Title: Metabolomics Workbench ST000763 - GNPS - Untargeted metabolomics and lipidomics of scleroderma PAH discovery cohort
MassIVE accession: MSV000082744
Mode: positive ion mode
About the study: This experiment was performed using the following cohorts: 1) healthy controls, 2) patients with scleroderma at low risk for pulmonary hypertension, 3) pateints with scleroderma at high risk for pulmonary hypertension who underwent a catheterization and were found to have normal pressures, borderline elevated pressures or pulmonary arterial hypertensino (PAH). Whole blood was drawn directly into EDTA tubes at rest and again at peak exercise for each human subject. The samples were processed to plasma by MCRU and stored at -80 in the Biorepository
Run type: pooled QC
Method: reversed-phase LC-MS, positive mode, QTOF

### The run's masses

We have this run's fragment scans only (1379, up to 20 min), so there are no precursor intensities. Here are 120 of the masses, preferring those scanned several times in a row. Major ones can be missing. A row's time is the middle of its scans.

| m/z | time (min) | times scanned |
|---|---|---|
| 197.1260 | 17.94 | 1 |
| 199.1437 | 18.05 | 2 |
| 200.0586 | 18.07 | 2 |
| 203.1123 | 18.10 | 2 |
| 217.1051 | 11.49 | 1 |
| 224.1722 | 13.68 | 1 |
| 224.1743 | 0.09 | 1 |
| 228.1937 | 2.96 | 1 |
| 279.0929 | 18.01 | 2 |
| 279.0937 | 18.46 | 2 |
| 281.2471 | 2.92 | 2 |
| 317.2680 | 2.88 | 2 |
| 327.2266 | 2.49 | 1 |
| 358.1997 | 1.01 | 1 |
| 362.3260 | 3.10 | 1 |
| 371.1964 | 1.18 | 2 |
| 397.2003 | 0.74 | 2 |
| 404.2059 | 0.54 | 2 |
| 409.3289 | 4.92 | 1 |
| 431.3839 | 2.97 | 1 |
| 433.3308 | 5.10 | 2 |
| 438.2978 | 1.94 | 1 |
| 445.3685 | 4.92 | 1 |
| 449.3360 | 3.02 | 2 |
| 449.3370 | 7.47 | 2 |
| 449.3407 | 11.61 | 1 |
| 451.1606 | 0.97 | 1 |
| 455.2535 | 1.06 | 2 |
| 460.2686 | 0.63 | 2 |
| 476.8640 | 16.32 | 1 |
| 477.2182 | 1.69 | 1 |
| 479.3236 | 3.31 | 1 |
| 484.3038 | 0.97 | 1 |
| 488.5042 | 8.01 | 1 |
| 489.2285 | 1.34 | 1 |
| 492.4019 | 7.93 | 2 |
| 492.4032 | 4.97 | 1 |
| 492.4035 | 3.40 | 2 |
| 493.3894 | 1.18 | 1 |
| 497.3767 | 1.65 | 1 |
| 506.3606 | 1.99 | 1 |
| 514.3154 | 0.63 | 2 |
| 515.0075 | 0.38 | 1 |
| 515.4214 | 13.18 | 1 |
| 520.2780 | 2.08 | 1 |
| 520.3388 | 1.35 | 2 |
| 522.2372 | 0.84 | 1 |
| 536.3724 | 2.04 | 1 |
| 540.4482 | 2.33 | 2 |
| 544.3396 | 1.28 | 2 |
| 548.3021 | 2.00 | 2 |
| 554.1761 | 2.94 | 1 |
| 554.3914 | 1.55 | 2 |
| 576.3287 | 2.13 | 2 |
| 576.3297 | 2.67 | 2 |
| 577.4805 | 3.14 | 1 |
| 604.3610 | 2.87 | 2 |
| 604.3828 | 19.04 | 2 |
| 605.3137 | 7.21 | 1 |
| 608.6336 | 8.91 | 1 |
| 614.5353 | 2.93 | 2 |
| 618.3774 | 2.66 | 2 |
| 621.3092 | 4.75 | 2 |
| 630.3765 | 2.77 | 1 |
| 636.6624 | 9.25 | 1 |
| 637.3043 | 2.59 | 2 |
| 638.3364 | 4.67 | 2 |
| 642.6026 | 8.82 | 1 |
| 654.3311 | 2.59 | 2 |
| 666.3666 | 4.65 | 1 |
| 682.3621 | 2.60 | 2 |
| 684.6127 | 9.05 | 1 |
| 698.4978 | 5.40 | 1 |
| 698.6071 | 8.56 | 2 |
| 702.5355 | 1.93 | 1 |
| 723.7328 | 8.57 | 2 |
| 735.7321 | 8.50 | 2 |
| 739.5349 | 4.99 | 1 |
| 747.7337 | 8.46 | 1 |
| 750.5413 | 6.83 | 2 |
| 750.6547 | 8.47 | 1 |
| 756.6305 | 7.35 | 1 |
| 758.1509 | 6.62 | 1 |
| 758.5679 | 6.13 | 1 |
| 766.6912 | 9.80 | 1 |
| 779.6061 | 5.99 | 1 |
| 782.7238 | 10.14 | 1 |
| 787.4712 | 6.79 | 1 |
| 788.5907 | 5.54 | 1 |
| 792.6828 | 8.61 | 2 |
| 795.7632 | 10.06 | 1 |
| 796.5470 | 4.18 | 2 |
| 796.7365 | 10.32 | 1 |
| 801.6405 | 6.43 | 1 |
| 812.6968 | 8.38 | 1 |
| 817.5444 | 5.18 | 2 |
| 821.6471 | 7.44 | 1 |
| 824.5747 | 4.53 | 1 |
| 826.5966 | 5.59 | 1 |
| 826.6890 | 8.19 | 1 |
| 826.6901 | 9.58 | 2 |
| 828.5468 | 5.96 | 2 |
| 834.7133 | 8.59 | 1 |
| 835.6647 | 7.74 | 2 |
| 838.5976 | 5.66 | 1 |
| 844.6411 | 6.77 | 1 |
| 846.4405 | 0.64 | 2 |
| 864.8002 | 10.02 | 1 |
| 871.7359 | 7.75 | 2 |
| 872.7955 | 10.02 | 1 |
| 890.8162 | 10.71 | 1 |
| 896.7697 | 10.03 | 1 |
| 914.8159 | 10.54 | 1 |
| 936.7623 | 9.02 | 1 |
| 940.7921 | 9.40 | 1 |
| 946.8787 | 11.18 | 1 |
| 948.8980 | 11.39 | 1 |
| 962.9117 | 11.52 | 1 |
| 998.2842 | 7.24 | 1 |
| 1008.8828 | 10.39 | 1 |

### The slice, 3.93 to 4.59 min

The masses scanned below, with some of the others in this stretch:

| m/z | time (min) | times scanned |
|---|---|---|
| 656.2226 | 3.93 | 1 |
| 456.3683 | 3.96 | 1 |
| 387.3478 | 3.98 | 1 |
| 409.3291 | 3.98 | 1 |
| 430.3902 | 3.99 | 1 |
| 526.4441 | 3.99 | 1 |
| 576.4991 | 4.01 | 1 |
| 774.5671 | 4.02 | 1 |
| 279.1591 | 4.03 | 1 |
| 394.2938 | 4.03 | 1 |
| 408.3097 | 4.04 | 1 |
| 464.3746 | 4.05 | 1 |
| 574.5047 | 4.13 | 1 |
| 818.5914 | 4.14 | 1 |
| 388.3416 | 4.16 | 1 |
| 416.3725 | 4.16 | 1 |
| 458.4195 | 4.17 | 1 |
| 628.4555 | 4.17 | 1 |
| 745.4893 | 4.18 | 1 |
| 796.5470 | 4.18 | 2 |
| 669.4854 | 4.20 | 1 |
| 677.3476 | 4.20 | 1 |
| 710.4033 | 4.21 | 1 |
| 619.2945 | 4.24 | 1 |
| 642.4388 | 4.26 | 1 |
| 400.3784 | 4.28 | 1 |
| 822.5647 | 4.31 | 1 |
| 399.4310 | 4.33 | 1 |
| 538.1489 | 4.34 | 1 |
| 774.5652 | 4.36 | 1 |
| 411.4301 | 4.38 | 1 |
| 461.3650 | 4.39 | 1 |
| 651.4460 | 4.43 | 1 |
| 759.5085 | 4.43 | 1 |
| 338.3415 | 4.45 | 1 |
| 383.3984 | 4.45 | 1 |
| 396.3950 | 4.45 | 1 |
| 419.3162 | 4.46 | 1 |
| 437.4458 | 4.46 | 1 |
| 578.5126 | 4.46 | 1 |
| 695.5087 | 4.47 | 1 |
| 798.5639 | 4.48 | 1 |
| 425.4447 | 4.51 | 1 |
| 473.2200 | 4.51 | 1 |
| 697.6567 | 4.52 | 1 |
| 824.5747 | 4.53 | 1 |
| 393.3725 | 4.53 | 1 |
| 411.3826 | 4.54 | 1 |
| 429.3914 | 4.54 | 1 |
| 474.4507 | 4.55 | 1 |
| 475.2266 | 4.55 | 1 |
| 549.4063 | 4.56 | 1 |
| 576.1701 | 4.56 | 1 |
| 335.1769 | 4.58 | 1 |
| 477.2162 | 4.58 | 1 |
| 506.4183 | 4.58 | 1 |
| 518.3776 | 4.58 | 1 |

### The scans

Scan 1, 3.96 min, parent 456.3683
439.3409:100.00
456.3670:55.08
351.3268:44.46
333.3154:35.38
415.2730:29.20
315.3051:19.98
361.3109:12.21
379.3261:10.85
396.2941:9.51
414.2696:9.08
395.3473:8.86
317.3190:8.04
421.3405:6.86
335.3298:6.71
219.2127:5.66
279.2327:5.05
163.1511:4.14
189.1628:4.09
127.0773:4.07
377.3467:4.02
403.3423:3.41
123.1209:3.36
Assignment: Ion C26H50NO5+, likely [M+NH4]+ of C26H46O5; structure open.
Peak formulas, by exact mass:
  219.2127: C16H27+
  279.2327: C18H31O2+
  315.3051: C23H39+
  317.3190: C23H41+
  333.3154: C23H41O+
  335.3298: C23H43O+
  351.3268: C23H43O2+
  361.3109: C24H41O2+
  439.3409: C26H47O5+ (NH3 lost)
  456.3670: C26H50NO5+ (precursor)
Possible structures for C26H46O5 [M+NH4]+ (probability):
  CCCCCCCCCCCCCCCCCC=C1CC(CO)(COC(C)=O)OC1=O: 23%
  not listed: 77%

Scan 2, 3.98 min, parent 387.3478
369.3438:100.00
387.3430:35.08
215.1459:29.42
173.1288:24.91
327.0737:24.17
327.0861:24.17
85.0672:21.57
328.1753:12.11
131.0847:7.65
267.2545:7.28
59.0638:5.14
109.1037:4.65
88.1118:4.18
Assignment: The ion is C23H47O4+. This scan alone may not settle the call. Some main peaks are unassigned, so the spectrum may be mixed.

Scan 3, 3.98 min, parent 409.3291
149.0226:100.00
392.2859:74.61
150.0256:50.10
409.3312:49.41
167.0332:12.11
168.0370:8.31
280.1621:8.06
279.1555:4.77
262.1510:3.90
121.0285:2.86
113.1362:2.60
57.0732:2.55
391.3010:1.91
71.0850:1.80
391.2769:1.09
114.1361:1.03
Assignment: The ion is C23H46NaO4+. This ion alone may not settle the call.

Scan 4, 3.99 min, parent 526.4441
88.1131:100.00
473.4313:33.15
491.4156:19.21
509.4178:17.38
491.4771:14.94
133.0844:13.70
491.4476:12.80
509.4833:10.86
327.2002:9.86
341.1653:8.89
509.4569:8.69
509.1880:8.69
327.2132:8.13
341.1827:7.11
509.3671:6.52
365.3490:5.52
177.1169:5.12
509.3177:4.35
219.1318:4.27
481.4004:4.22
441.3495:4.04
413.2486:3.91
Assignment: Precursor loses NH3 to 509.4178. Small ions: 88.1131 C5H14N+.

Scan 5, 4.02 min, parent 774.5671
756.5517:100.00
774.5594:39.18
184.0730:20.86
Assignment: Likely the lipid PC 34:2;O (C42H80NO9P, [M+H]+).
Peak formulas, by exact mass:
  184.0730: C5H15NO4P+
  756.5517: C42H79NO8P+ (H2O lost)
  774.5594: C42H81NO9P+ (precursor)

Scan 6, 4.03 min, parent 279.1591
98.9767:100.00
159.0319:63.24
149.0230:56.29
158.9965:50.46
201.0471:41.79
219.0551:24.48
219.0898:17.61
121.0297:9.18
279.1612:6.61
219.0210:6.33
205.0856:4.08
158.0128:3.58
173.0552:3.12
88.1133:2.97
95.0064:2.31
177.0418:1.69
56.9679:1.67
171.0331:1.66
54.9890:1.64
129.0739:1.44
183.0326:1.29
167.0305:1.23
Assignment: Ion formula probably C16H23O4+. Possibly formed in the source. Some main peaks are unassigned, so the spectrum may be mixed.

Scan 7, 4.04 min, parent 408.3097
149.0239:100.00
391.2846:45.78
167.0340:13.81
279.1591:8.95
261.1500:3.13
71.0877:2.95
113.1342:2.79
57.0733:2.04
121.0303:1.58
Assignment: Ion C24H42NO4+, likely [M+NH4]+ of C24H38O4; structure open. Likely class: Benzene and substituted derivatives.
Peak formulas, by exact mass:
  149.0239: C8H5O3+
  167.0340: C8H7O4+
  279.1591: C16H23O4+
  391.2846: C24H39O4+ (NH3 lost)

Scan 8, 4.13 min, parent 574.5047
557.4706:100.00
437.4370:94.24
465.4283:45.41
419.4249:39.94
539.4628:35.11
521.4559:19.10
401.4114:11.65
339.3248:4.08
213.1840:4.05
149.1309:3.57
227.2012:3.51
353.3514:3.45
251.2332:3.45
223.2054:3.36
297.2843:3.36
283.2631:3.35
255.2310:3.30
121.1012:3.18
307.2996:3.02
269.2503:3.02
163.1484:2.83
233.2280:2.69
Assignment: No confident match or formula.

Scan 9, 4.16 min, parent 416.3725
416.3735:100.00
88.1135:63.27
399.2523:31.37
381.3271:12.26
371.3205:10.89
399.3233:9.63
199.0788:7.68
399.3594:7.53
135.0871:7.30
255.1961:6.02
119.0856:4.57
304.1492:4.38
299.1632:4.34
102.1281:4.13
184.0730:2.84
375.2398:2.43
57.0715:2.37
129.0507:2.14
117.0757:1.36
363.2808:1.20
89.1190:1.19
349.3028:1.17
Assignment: Ion formula probably C24H50NO4+. This scan alone may not settle the call.

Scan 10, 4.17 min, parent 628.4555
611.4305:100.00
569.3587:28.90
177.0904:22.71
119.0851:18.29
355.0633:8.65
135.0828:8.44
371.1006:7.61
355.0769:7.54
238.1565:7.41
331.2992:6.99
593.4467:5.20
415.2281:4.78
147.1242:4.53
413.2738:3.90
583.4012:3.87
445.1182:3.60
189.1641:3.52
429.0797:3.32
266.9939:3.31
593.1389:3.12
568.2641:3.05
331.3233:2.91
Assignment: Precursor loses NH3 to 611.4305. Small ions: 119.0851 C9H11+.

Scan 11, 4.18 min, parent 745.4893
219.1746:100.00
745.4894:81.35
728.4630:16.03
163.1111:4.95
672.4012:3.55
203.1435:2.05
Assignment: Tentatively CC(C)(C)c1cc(Cn2c(=O)n(Cc3cc(C(C)(C)C)c(O)c(C(C)(C)C)c3)c(=O)n(Cc3cc(C(C)(C)C)c(O)c(C(C)(C)C)c3)c2=O)ccc1O (C44H61N3O6, [M+NH4]+). Likely class: Benzene and substituted derivatives.
Peak formulas, by exact mass:
  219.1746: C15H23O+
  728.4630: C44H62N3O6+ (NH3 lost)
  745.4894: C44H65N4O6+ (precursor)
Possible structures for C44H61N3O6 [M+NH4]+ (probability):
  CC(C)(C)c1cc(Cn2c(=O)n(Cc3cc(C(C)(C)C)c(O)c(C(C)(C)C)c3)c(=O)n(Cc3cc(C(C)(C)C)c(O)c(C(C)(C)C)c3)c2=O)ccc1O: 67%
  not listed: 33%

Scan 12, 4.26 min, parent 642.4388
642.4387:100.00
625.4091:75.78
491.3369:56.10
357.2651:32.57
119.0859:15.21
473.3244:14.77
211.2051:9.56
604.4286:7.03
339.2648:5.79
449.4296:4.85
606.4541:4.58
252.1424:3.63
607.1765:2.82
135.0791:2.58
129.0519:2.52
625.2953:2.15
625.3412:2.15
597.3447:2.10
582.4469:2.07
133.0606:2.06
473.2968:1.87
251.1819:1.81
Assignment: Small ions: 119.0859 C9H11+.

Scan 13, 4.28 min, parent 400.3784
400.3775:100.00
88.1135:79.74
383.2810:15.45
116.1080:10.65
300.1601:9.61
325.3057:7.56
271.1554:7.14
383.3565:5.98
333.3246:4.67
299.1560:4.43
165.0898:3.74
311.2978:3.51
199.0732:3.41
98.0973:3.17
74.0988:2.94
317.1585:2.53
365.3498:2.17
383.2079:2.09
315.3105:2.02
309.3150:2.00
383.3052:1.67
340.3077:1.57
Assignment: Ion C24H50NO3+, likely [M+H]+ of C24H49NO3; structure open.

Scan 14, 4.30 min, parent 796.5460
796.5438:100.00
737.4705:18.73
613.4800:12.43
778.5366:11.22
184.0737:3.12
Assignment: A weak lead: PC 34:2;O, C42H80NO9P, [M+Na]+. This ion alone may not settle the call.
Peak formulas, by exact mass:
  737.4705: C39H71NaO9P+ (C3H9N lost)
  778.5366: C42H78NNaO8P+ (H2O lost)
  796.5438: C42H80NNaO9P+ (precursor)

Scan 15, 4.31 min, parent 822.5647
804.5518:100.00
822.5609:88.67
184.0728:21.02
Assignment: Likely the lipid PC 38:6;O (C46H80NO9P, [M+H]+).
Peak formulas, by exact mass:
  184.0728: C5H15NO4P+
  804.5518: C46H79NO8P+ (H2O lost)
  822.5609: C46H81NO9P+ (precursor)

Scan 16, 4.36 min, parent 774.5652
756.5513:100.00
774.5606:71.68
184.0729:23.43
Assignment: Likely the lipid PC 34:2;O (C42H80NO9P, [M+H]+).
Peak formulas, by exact mass:
  184.0729: C5H15NO4P+
  756.5513: C42H79NO8P+ (H2O lost)
  774.5606: C42H81NO9P+ (precursor)

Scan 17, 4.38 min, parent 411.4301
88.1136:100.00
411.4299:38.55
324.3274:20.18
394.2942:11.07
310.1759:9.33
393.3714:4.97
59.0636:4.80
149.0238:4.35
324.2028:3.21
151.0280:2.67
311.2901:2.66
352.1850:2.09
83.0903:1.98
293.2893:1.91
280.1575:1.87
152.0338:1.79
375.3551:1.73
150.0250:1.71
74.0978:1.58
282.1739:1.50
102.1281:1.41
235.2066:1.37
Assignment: Ion formula probably C26H55N2O+. This scan alone may not settle the call.

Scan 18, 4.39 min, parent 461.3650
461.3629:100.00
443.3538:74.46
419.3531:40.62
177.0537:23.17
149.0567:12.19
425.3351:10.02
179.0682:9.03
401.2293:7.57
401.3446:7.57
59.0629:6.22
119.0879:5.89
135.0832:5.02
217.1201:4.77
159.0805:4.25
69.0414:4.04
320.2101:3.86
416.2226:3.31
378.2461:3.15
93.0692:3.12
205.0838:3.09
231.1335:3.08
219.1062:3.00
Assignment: Ion formula probably C29H49O4+. This scan alone may not settle the call.
Peak formulas, by exact mass:
  93.0692: C7H9+
  159.0805: C11H11O+
  401.3446: C27H45O2+ (C2H4O2 lost)
  419.3531: C27H47O3+ (C2H2O lost)
  443.3538: C29H47O3+ (H2O lost)
  461.3629: C29H49O4+ (precursor)

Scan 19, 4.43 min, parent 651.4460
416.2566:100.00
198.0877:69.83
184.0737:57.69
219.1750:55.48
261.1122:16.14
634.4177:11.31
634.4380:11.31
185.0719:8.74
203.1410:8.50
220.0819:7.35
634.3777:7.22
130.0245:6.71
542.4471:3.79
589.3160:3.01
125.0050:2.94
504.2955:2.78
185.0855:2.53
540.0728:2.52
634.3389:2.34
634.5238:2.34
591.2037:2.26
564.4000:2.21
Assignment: Ranked ion formulas (unconfirmed): C36H60N4NaO5+, score 0.10.

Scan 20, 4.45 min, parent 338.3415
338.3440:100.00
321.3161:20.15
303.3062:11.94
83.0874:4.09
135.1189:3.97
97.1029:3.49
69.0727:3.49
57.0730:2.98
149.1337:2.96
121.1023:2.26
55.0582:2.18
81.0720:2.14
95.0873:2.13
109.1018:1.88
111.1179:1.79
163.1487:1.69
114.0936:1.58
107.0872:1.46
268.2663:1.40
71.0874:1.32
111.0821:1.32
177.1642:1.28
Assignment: The ion is C22H44NO+. Likely class: Fatty Acyls. This scan alone may not settle the call.
Peak formulas, by exact mass:
  109.1018: C8H13+
  111.1179: C8H15+
  121.1023: C9H13+
  149.1337: C11H17+
  163.1487: C12H19+
  177.1642: C13H21+
  303.3062: C22H39+ (H2O + NH3 lost)
  321.3161: C22H41O+ (NH3 lost)
  338.3440: C22H44NO+ (precursor)

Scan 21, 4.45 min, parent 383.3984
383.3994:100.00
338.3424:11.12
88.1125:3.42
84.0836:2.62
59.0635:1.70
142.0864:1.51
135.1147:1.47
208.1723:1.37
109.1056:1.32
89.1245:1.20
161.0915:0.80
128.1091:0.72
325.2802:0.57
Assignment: Ion formula probably C24H51N2O+.
Peak formulas, by exact mass:
  88.1125: C5H14N+
  338.3424: C22H44NO+ (C2H7N lost)
  383.3994: C24H51N2O+ (precursor)
Possible structures for C24H50N2O [M+H]+ (probability):
  N-[3-(dimethylamino)propyl]nonadecanamide, CCCCCCCCCCCCCCCCCCC(=O)NCCCN(C)C: 29%
  not listed: 71%

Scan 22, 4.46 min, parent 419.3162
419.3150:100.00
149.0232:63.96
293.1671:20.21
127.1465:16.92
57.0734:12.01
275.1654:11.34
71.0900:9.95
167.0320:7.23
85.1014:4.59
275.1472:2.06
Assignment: Ion C26H43O4+, likely [M+H]+ of C26H42O4; structure open. Likely class: Benzene and substituted derivatives. This scan alone may not settle the call.
Peak formulas, by exact mass:
  85.1014: C6H13+
  149.0232: C8H5O3+
  275.1654: C17H23O3+
  419.3150: C26H43O4+ (precursor)
Possible structures for C26H42O4 [M+H]+ (probability):
  Diisononyl phthalate, CC(C)CCCCCCOC(=O)c1ccccc1C(=O)OCCCCCCC(C)C: 23%
  Bis(3,5,5-trimethylhexyl) phthalate, CC(CCOC(=O)c1ccccc1C(=O)OCCC(C)CC(C)(C)C)CC(C)(C)C: 9%
  bis(4,5,5-trimethylhexyl) benzene-1,2-dicarboxylate, CC(CCCOC(=O)c1ccccc1C(=O)OCCCC(C)C(C)(C)C)C(C)(C)C: 4%
  not listed: 64%

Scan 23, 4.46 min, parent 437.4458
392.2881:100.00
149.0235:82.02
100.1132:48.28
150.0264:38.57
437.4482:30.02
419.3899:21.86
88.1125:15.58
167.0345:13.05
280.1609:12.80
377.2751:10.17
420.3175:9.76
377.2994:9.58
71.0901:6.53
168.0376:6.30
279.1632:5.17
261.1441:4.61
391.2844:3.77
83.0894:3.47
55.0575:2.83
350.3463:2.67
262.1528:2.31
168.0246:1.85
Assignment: Ion formula probably C28H57N2O+. This scan alone may not settle the call.

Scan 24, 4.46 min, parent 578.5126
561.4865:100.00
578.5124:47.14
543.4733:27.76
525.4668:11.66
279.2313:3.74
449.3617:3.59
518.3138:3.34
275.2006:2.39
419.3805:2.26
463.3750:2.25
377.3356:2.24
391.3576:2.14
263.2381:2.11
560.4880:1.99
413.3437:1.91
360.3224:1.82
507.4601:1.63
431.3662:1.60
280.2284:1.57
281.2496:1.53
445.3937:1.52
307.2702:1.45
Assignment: Ion C36H68NO4+, likely [M+NH4]+ of C36H64O4; structure open. Likely class: Fatty Acyls.
Peak formulas, by exact mass:
  525.4668: C36H61O2+ (2 H2O + NH3 lost)
  561.4865: C36H65O4+ (NH3 lost)
  578.5124: C36H68NO4+ (precursor)

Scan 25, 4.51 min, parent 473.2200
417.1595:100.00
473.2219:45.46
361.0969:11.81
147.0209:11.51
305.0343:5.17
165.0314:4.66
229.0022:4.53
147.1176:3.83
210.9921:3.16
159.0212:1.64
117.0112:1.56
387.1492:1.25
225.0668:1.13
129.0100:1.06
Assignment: Precursor loses C4H8 to 417.1595. Ranked ion formulas (unconfirmed): C23H39O6P2+, score 0.16.

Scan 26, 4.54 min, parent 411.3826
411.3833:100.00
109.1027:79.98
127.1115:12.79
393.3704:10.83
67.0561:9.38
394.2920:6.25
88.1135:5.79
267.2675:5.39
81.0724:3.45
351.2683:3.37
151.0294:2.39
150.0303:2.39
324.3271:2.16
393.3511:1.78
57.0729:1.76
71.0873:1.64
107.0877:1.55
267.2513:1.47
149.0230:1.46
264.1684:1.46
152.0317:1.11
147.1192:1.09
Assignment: Ion formula probably C26H51O3+. This scan alone may not settle the call.

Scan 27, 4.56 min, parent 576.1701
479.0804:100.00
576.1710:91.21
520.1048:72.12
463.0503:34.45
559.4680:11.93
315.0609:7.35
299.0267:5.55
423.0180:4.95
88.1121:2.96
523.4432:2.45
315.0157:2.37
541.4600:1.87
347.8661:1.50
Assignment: Ranked ion formulas (unconfirmed): C25H31NNaO13+, score 0.19.

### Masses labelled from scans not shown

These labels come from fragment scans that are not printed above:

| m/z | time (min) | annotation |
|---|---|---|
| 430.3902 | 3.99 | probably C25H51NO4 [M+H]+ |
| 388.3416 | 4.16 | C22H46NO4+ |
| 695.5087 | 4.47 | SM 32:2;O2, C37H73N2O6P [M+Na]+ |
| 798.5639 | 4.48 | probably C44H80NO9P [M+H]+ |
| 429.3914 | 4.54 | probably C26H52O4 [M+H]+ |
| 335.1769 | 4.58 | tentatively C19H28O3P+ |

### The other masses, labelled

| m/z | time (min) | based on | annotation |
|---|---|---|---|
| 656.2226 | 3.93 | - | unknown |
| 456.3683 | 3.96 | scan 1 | probably C26H46O5 [M+NH4]+ |
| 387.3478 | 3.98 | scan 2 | probably C23H47O4+ (the spectrum may be mixed) |
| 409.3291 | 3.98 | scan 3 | probably C23H46NaO4+ |
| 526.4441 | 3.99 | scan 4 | unknown |
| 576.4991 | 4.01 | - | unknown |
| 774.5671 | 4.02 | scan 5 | likely PC 34:2;O, C42H80NO9P [M+H]+ |
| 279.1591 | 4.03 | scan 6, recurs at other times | tentatively C16H23O4+ (the spectrum may be mixed) (perhaps background, or a peak's tail) |
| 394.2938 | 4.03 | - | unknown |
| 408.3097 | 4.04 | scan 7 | probably C24H38O4 [M+NH4]+ |
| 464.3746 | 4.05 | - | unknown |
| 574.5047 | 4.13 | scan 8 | unknown |
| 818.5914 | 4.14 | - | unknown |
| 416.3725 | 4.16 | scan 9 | tentatively C24H50NO4+ |
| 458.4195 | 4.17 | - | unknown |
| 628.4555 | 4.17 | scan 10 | unknown |
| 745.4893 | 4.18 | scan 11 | tentatively CC(C)(C)c1cc(Cn2c(=O)n(Cc3cc(C(C)(C)C)c(O)c(C(C)(C)C)c3)c(=O)n(Cc3cc(C(C)(C)C)c(O)c(C(C)(C)C)c3)c2=O)ccc1O, C44H61N3O6 [M+NH4]+, usually a lab contaminant |
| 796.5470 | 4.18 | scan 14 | tentatively PC 34:2;O, C42H80NO9P [M+Na]+ |
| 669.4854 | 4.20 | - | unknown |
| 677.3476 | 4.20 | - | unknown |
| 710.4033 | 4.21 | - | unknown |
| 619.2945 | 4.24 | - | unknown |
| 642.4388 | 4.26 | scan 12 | unknown |
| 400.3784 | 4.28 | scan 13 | probably C24H49NO3 [M+H]+ |
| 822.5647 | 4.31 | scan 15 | likely PC 38:6;O, C46H80NO9P [M+H]+ |
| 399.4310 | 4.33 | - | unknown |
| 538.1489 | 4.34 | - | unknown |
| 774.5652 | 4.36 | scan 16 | likely PC 34:2;O, C42H80NO9P [M+H]+ |
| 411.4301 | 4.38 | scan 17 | tentatively C26H55N2O+ |
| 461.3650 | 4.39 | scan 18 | tentatively C29H49O4+ |
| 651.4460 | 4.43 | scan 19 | unknown |
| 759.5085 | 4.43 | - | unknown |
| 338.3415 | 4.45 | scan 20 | probably C22H44NO+ |
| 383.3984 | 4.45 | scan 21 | tentatively C24H51N2O+ |
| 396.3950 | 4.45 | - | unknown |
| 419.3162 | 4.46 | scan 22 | probably C26H42O4 [M+H]+ |
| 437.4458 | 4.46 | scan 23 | tentatively C28H57N2O+ |
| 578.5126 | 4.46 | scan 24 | probably C36H64O4 [M+NH4]+ |
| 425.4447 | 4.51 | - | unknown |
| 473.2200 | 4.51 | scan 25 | unknown |
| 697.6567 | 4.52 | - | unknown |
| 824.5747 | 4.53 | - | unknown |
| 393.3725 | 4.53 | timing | probably [M+H-2H2O]+ of the molecule that gives 429.3914 (C26H52O4) |
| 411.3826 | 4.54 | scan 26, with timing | probably [M+H-H2O]+ of the molecule that gives 429.3914 (C26H52O4) |
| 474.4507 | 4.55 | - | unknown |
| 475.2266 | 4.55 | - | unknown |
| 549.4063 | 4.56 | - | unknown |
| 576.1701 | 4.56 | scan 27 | unknown |
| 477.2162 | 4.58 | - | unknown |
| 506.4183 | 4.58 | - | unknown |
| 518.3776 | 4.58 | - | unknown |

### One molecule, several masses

- At 4.54 min, 3 masses probably come from one molecule, C26H52O4: 429.3914 [M+H]+, 411.3826 [M+H-H2O]+ and 393.3725 [M+H-2H2O]+.